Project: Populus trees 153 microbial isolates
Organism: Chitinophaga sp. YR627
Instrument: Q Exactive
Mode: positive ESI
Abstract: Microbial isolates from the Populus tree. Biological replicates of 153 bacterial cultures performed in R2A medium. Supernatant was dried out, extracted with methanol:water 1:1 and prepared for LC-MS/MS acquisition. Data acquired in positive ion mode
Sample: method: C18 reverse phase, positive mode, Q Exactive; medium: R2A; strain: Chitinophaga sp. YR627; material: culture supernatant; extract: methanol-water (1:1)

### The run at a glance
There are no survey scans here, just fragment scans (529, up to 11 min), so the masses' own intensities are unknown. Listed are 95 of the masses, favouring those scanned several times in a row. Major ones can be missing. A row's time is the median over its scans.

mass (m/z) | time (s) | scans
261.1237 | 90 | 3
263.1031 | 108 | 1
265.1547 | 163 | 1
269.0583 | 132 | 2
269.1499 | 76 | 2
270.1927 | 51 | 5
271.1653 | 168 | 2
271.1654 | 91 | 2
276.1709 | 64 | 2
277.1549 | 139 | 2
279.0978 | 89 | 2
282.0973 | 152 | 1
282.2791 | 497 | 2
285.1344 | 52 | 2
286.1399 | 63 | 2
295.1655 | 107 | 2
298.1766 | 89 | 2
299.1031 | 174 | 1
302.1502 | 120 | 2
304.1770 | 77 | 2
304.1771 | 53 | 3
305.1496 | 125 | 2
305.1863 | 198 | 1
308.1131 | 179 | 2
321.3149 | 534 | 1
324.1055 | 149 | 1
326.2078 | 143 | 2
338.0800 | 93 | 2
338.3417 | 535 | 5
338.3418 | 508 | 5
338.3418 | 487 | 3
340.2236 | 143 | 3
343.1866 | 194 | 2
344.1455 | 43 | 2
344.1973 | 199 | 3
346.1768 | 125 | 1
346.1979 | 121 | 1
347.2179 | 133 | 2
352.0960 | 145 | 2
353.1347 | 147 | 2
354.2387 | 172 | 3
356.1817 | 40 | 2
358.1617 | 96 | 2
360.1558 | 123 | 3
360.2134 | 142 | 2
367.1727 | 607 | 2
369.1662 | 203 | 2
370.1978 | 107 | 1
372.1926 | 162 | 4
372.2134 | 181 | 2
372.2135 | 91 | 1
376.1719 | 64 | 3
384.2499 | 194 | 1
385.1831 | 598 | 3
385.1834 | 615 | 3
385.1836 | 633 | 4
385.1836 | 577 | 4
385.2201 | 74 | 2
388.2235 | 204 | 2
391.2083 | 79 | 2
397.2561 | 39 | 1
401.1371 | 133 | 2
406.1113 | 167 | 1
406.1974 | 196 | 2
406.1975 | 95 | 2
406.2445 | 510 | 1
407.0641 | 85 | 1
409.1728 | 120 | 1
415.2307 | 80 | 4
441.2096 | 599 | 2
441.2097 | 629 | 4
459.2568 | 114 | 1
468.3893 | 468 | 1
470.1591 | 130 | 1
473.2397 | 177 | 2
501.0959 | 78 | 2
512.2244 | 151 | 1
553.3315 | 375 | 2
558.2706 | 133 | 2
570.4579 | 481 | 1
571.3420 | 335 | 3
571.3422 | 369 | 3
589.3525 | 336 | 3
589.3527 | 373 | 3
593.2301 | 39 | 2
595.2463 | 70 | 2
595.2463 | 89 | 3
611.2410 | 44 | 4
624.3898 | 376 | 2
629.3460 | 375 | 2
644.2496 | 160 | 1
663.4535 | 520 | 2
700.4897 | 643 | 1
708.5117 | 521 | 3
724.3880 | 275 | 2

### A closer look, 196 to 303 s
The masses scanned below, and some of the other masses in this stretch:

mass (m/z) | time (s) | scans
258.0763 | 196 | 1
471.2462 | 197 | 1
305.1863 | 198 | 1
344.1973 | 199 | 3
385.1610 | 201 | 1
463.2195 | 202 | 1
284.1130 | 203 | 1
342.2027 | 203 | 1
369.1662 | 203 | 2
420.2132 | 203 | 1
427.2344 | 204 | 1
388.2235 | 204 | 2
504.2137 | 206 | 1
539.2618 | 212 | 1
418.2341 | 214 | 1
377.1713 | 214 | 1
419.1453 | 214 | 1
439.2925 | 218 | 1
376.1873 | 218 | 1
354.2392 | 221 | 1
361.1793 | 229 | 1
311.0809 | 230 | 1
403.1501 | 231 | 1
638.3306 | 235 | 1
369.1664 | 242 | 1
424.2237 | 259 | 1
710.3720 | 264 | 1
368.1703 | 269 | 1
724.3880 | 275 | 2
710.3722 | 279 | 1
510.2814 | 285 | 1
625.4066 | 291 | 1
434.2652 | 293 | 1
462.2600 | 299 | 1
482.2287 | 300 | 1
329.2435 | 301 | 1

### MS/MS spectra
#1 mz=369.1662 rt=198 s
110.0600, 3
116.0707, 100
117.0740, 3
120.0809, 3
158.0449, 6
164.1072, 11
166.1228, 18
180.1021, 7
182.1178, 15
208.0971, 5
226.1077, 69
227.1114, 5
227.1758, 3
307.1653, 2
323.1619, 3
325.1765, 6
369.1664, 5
C17H25N2O7+; most likely C17H24N2O7 as [M+H]+. No structure assigned. Likely class: Carboxylic acids and derivatives.
Peak assignments:
- m/z 116.0707 C5H10NO2+
- m/z 158.0449 C6H8NO4+
- m/z 164.1072 C10H14NO+
- m/z 166.1228 C10H16NO+
- m/z 180.1021 C10H14NO2+
- m/z 182.1178 C10H16NO2+
- m/z 208.0971 C11H14NO3+
- m/z 226.1077 C11H16NO4+
- m/z 325.1765 C16H25N2O5+
- m/z 369.1664 precursor

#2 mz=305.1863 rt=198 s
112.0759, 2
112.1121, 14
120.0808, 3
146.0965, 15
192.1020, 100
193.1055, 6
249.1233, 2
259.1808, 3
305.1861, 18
C17H25N2O3+; most likely C17H24N2O3 as [M+H]+. No structure assigned. Likely class: Carboxylic acids and derivatives.
Peak assignments:
- m/z 112.1121 C7H14N+
- m/z 146.0965 C10H12N+
- m/z 192.1020 C11H14NO2+
- m/z 305.1861 precursor

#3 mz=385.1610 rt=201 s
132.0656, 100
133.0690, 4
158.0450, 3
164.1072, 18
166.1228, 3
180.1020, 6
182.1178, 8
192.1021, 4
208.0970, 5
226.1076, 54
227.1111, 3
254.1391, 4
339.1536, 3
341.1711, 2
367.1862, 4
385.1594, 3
Ranked ion formulas (unconfirmed): C17H25N2O8+ 0.77. If right, neutral C17H24N2O8, [M+H]+. If C17H25N2O8+: assigned ions: 226.1076 C11H16NO4+, 208.0970 C11H14NO3+, 182.1178 C10H16NO2+, 180.1020 C10H14NO2+, 164.1072 C10H14NO+, 132.0656 C5H10NO3+.

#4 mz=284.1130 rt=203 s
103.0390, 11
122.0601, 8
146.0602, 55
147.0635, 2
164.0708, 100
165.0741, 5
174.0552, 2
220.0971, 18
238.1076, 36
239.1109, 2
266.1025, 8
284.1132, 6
C13H18NO6+; most likely C13H17NO6 as [M+H]+. No structure assigned.
Peak assignments:
- m/z 103.0390 C4H7O3+
- m/z 122.0601 C7H8NO+
- m/z 146.0602 C9H8NO+
- m/z 164.0708 C9H10NO2+
- m/z 220.0971 C12H14NO3+
- m/z 238.1076 C12H16NO4+
- m/z 266.1025 C13H16NO5+
- m/z 284.1132 precursor

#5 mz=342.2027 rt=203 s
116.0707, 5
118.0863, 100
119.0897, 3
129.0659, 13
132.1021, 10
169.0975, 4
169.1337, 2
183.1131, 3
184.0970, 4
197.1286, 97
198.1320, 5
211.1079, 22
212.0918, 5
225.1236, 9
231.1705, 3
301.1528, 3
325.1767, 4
C16H28N3O5+; most likely C16H27N3O5 as [M+H]+. No structure assigned.
Peak assignments:
- m/z 116.0707 C5H10NO2+
- m/z 118.0863 C5H12NO2+
- m/z 129.0659 C5H9N2O2+
- m/z 132.1021 C6H14NO2+
- m/z 197.1286 C10H17N2O2+
- m/z 211.1079 C10H15N2O3+
- m/z 212.0918 C10H14NO4+
- m/z 225.1236 C11H17N2O3+

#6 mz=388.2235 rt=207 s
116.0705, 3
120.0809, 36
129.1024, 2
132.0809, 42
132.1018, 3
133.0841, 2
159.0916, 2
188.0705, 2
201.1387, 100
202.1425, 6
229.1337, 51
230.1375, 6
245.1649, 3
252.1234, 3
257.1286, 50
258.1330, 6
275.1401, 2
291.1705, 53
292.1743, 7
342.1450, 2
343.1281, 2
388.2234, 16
C21H30N3O4+; most likely C21H29N3O4 as [M+H]+. No structure assigned. Likely class: Carboxylic acids and derivatives.
Peak assignments:
- m/z 120.0809 C8H10N+
- m/z 132.0809 C9H10N+
- m/z 201.1387 C13H17N2+
- m/z 229.1337 C14H17N2O+
- m/z 257.1286 C15H17N2O2+
- m/z 291.1705 C16H23N2O3+
- m/z 388.2234 precursor

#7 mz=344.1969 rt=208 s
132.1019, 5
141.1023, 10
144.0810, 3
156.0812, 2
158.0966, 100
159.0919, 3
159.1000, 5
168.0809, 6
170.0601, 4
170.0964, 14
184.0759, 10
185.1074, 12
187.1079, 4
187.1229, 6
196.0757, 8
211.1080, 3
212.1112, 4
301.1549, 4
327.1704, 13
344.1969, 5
C19H26N3O3+; most likely C19H25N3O3 as [M+H]+. No structure assigned. Likely class: Carboxylic acids and derivatives.
Candidates for C19H25N3O3 [M+H]+, with the chance of each:
- CCC(C)C(NC(=O)C1Cc2c([nH]c3ccccc23)C(C)N1)C(=O)O (in silico) (0.11)
- CC(C)CC(NC(=O)C1Cc2c([nH]c3ccccc23)C(C)N1)C(=O)O (in silico) (0.03)
- none of these (0.86)
Peak assignments:
- m/z 132.1019 C6H14NO2+
- m/z 141.1023 C7H13N2O+
- m/z 158.0966 C11H12N+
- m/z 168.0809 C12H10N+
- m/z 170.0601 C11H8NO+
- m/z 170.0964 C12H12N+
- m/z 184.0759 C12H10NO+
- m/z 185.1074 C12H13N2+
- m/z 187.1079 C8H15N2O3+
- m/z 187.1229 C12H15N2+
- m/z 196.0757 C13H10NO+
- m/z 327.1704 C19H23N2O3+
- m/z 344.1969 precursor

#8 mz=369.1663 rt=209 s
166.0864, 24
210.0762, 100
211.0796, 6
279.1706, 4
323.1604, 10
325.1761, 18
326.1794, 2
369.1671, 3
C17H25N2O7+; most likely C17H24N2O7 as [M+H]+. No structure assigned. Likely class: Carboxylic acids and derivatives.
Peak assignments:
- m/z 166.0864 C9H12NO2+
- m/z 210.0762 C10H12NO4+
- m/z 279.1706 C15H23N2O3+
- m/z 323.1604 C16H23N2O5+
- m/z 325.1761 C16H25N2O5+
- m/z 369.1671 precursor

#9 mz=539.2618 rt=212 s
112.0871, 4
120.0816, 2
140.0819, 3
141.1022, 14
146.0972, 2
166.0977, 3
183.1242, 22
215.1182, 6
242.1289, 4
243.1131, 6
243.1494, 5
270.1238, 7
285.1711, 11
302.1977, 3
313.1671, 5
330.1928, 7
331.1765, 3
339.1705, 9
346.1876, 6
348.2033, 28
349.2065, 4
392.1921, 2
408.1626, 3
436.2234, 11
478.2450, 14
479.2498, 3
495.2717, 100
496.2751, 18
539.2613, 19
C27H35N6O6+; most likely C27H34N6O6 as [M+H]+. No structure assigned. Likely class: Carboxylic acids and derivatives.
Peak assignments:
- m/z 141.1022 C7H13N2O+
- m/z 183.1242 C8H15N4O+
- m/z 215.1182 C13H15N2O+
- m/z 242.1289 C14H16N3O+
- m/z 243.1131 C14H15N2O2+
- m/z 243.1494 C15H19N2O+
- m/z 270.1238 C15H16N3O2+
- m/z 285.1711 C16H21N4O+
- m/z 330.1928 C17H24N5O2+
- m/z 339.1705 C20H23N2O3+
- m/z 346.1876 C17H24N5O3+
- m/z 348.2033 C17H26N5O3+
- m/z 436.2234 C25H30N3O4+
- m/z 478.2450 C26H32N5O4+
- m/z 495.2717 C26H35N6O4+
- m/z 539.2613 precursor

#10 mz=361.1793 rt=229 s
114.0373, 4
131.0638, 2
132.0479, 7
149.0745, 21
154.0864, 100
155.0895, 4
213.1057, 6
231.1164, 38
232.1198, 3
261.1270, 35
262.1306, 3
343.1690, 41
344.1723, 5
C16H29N2O5S+; most likely C16H28N2O5S as [M+H]+. No structure assigned.
Peak assignments:
- m/z 114.0373 C5H8NS+
- m/z 132.0479 C5H10NOS+
- m/z 149.0745 C5H13N2OS+
- m/z 154.0864 C8H12NO2+
- m/z 213.1057 C10H17N2OS+
- m/z 231.1164 C10H19N2O2S+
- m/z 261.1270 C11H21N2O3S+
- m/z 343.1690 C16H27N2O4S+

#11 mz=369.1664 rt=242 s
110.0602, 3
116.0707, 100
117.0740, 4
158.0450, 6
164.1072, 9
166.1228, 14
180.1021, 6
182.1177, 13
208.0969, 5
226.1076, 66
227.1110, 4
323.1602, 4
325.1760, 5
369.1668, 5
C17H25N2O7+; most likely C17H24N2O7 as [M+H]+. No structure assigned. Likely class: Carboxylic acids and derivatives.
Peak assignments:
- m/z 116.0707 C5H10NO2+
- m/z 158.0450 C6H8NO4+
- m/z 164.1072 C10H14NO+
- m/z 166.1228 C10H16NO+
- m/z 180.1021 C10H14NO2+
- m/z 182.1177 C10H16NO2+
- m/z 208.0969 C11H14NO3+
- m/z 226.1076 C11H16NO4+
- m/z 325.1760 C16H25N2O5+
- m/z 369.1668 precursor

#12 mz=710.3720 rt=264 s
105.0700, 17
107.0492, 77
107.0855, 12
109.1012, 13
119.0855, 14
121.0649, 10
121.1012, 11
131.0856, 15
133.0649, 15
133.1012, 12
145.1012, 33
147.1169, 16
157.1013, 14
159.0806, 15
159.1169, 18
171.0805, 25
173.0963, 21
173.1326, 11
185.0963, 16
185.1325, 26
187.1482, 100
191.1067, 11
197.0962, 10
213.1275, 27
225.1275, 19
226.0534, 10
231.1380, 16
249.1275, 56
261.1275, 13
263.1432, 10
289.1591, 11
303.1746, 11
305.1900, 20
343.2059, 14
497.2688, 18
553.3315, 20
Fragments with one fitting formula: 173.1326 C13H17+, 159.1169 C12H15+, 157.1013 C12H13+, 147.1169 C11H15+, 145.1012 C11H13+, 133.1012 C10H13+, 131.0856 C10H11+, 121.1012 C9H13+, 121.0649 C8H9O+, 119.0855 C9H11+, 109.1012 C8H13+, 107.0855 C8H11+, 107.0492 C7H7O+, 105.0700 C8H9+. Ranked ion formulas (unconfirmed): C40H56NO8S+ 0.46.

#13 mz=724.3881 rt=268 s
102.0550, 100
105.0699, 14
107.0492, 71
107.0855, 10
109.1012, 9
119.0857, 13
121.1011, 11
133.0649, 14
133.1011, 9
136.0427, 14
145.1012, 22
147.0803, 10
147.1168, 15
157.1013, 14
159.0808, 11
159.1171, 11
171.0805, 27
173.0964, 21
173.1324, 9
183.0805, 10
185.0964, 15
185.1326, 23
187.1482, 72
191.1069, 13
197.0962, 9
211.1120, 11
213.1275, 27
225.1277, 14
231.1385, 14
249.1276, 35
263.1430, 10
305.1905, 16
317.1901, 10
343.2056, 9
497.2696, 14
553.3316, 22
Fragments with one fitting formula: 173.1324 C13H17+, 159.1171 C12H15+, 157.1013 C12H13+, 147.1168 C11H15+, 145.1012 C11H13+, 133.1011 C10H13+, 121.1011 C9H13+, 119.0857 C9H11+, 109.1012 C8H13+, 107.0855 C8H11+, 107.0492 C7H7O+, 105.0699 C8H9+, 102.0550 C4H8NO2+.

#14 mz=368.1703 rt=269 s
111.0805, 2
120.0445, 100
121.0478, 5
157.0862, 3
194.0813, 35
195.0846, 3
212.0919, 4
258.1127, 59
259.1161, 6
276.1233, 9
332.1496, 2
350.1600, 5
C18H26NO7+; most likely C18H25NO7 as [M+H]+. No structure assigned. Likely class: Benzene and substituted derivatives.
Candidates for C18H25NO7 [M+H]+, with the chance of each:
- O=C(O)CCCCCCC(=O)Nc1ccccc1C(=O)OCC(O)CO (in silico) (0.14)
- none of these (0.86)
Peak assignments:
- m/z 120.0445 C7H6NO+
- m/z 194.0813 C10H12NO3+
- m/z 212.0919 C10H14NO4+
- m/z 258.1127 C15H16NO3+
- m/z 276.1233 C15H18NO4+
- m/z 350.1600 C18H24NO6+

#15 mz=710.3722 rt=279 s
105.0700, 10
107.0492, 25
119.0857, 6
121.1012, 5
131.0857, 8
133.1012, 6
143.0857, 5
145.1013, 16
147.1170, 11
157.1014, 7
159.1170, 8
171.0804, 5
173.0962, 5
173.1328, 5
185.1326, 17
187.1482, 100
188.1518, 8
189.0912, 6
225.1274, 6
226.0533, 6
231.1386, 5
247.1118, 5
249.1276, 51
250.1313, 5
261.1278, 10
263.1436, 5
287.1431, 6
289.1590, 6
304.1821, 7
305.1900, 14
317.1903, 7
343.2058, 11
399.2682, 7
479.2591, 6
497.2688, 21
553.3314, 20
Fragments with one fitting formula: 173.1328 C13H17+, 159.1170 C12H15+, 157.1014 C12H13+, 147.1170 C11H15+, 145.1013 C11H13+, 143.0857 C11H11+, 133.1012 C10H13+, 131.0857 C10H11+, 119.0857 C9H11+, 107.0492 C7H7O+, 105.0700 C8H9+.

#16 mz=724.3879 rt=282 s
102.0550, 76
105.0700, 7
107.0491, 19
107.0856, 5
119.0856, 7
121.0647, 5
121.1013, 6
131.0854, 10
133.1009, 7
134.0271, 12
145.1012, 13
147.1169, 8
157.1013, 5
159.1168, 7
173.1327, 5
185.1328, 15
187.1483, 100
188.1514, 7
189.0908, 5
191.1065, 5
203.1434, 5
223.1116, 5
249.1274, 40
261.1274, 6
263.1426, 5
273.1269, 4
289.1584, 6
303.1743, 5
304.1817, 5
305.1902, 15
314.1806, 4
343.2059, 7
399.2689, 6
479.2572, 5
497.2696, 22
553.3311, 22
Fragments with one fitting formula: 159.1168 C12H15+, 157.1013 C12H13+, 147.1169 C11H15+, 145.1012 C11H13+, 133.1009 C10H13+, 131.0854 C10H11+, 121.1013 C9H13+, 119.0856 C9H11+, 107.0491 C7H7O+, 105.0700 C8H9+, 102.0550 C4H8NO2+.

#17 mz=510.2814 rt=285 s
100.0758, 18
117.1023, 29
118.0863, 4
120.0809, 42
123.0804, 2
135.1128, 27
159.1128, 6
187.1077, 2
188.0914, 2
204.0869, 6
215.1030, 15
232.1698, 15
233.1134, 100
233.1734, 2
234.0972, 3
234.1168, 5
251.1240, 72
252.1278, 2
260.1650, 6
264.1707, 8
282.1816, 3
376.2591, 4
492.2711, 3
Ranked ion formulas (unconfirmed): C25H40N3O8+ 0.60. If right, neutral C25H39N3O8, [M+H]+. If C25H40N3O8+: fragment formulas: 376.2591 C21H34N3O3+, 264.1707 C14H22N3O2+, 260.1650 C16H22NO2+, 251.1240 C9H19N2O6+, 233.1134 C9H17N2O5+, 232.1698 C15H22NO+, 215.1030 C9H15N2O4+, 204.0869 C8H14NO5+, 159.1128 C7H15N2O2+, 135.1128 C5H15N2O2+, 120.0809 C8H10N+, 117.1023 C5H13N2O+, 100.0758 C5H10NO+.

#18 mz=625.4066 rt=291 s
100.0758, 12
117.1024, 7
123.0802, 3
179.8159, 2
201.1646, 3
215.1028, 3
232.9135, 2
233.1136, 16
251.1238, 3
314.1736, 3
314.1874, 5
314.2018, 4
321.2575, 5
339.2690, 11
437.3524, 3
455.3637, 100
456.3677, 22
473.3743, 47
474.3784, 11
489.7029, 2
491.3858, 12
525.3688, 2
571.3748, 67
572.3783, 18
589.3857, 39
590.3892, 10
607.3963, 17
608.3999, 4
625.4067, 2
C33H57N2O9+; most likely C33H56N2O9 as [M+H]+. No structure assigned. Likely class: Steroids and steroid derivatives.
Peak assignments:
- m/z 100.0758 C5H10NO+
- m/z 117.1024 C5H13N2O+
- m/z 233.1136 C9H17N2O5+
- m/z 321.2575 C24H33+
- m/z 339.2690 C24H35O+
- m/z 455.3637 C29H47N2O2+
- m/z 473.3743 C29H49N2O3+
- m/z 491.3858 C29H51N2O4+
- m/z 571.3748 C33H51N2O6+
- m/z 589.3857 C33H53N2O7+
- m/z 607.3963 C33H55N2O8+
- m/z 625.4067 precursor

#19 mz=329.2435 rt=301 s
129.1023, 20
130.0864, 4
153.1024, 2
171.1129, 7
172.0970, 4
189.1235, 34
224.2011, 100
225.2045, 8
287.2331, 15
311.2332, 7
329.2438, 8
C17H33N2O4+; most likely C17H32N2O4 as [M+H]+. No structure assigned. Likely class: Carboxylic acids and derivatives.
Candidates for C17H32N2O4 [M+H]+, with the chance of each:
- CCCCCCCCC(=O)NCCCCC(NC(C)=O)C(=O)O (in silico) (0.13)
- none of these (0.87)
Peak assignments:
- m/z 129.1023 C6H13N2O+
- m/z 130.0864 C6H12NO2+
- m/z 171.1129 C8H15N2O2+
- m/z 189.1235 C8H17N2O3+
- m/z 224.2011 C14H26NO+
- m/z 287.2331 C15H31N2O3+
- m/z 311.2332 C17H31N2O3+
- m/z 329.2438 precursor

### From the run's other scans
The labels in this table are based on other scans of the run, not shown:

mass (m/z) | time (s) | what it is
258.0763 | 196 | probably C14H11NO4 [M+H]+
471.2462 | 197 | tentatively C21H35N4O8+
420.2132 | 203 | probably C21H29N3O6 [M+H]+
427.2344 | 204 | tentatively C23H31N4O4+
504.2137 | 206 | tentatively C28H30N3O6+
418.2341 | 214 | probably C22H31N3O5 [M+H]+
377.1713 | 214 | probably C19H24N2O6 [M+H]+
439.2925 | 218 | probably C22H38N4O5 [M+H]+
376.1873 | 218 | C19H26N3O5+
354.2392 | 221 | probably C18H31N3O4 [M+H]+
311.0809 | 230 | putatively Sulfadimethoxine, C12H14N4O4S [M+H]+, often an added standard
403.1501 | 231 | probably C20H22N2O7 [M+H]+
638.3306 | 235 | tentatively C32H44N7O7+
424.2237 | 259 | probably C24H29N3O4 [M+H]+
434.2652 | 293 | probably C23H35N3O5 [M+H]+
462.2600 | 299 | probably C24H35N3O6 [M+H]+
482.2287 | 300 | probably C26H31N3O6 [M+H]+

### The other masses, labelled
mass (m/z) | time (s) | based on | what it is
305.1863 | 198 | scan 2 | probably C17H24N2O3 [M+H]+
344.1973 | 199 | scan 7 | probably C19H25N3O3 [M+H]+
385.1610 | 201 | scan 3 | unknown
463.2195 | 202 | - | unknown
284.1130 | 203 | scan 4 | probably C13H17NO6 [M+H]+
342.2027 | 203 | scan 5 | probably C16H27N3O5 [M+H]+
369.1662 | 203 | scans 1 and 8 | probably C17H24N2O7 [M+H]+
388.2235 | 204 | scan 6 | probably C21H29N3O4 [M+H]+
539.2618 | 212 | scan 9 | probably C27H34N6O6 [M+H]+
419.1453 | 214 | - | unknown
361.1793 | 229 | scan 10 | probably C16H28N2O5S [M+H]+
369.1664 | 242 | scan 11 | probably C17H24N2O7 [M+H]+
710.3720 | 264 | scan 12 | unknown
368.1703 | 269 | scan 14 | probably C18H25NO7 [M+H]+
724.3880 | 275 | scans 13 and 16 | unknown
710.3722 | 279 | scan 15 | unknown
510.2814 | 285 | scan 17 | unknown
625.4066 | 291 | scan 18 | probably C33H56N2O9 [M+H]+
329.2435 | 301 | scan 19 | probably C17H32N2O4 [M+H]+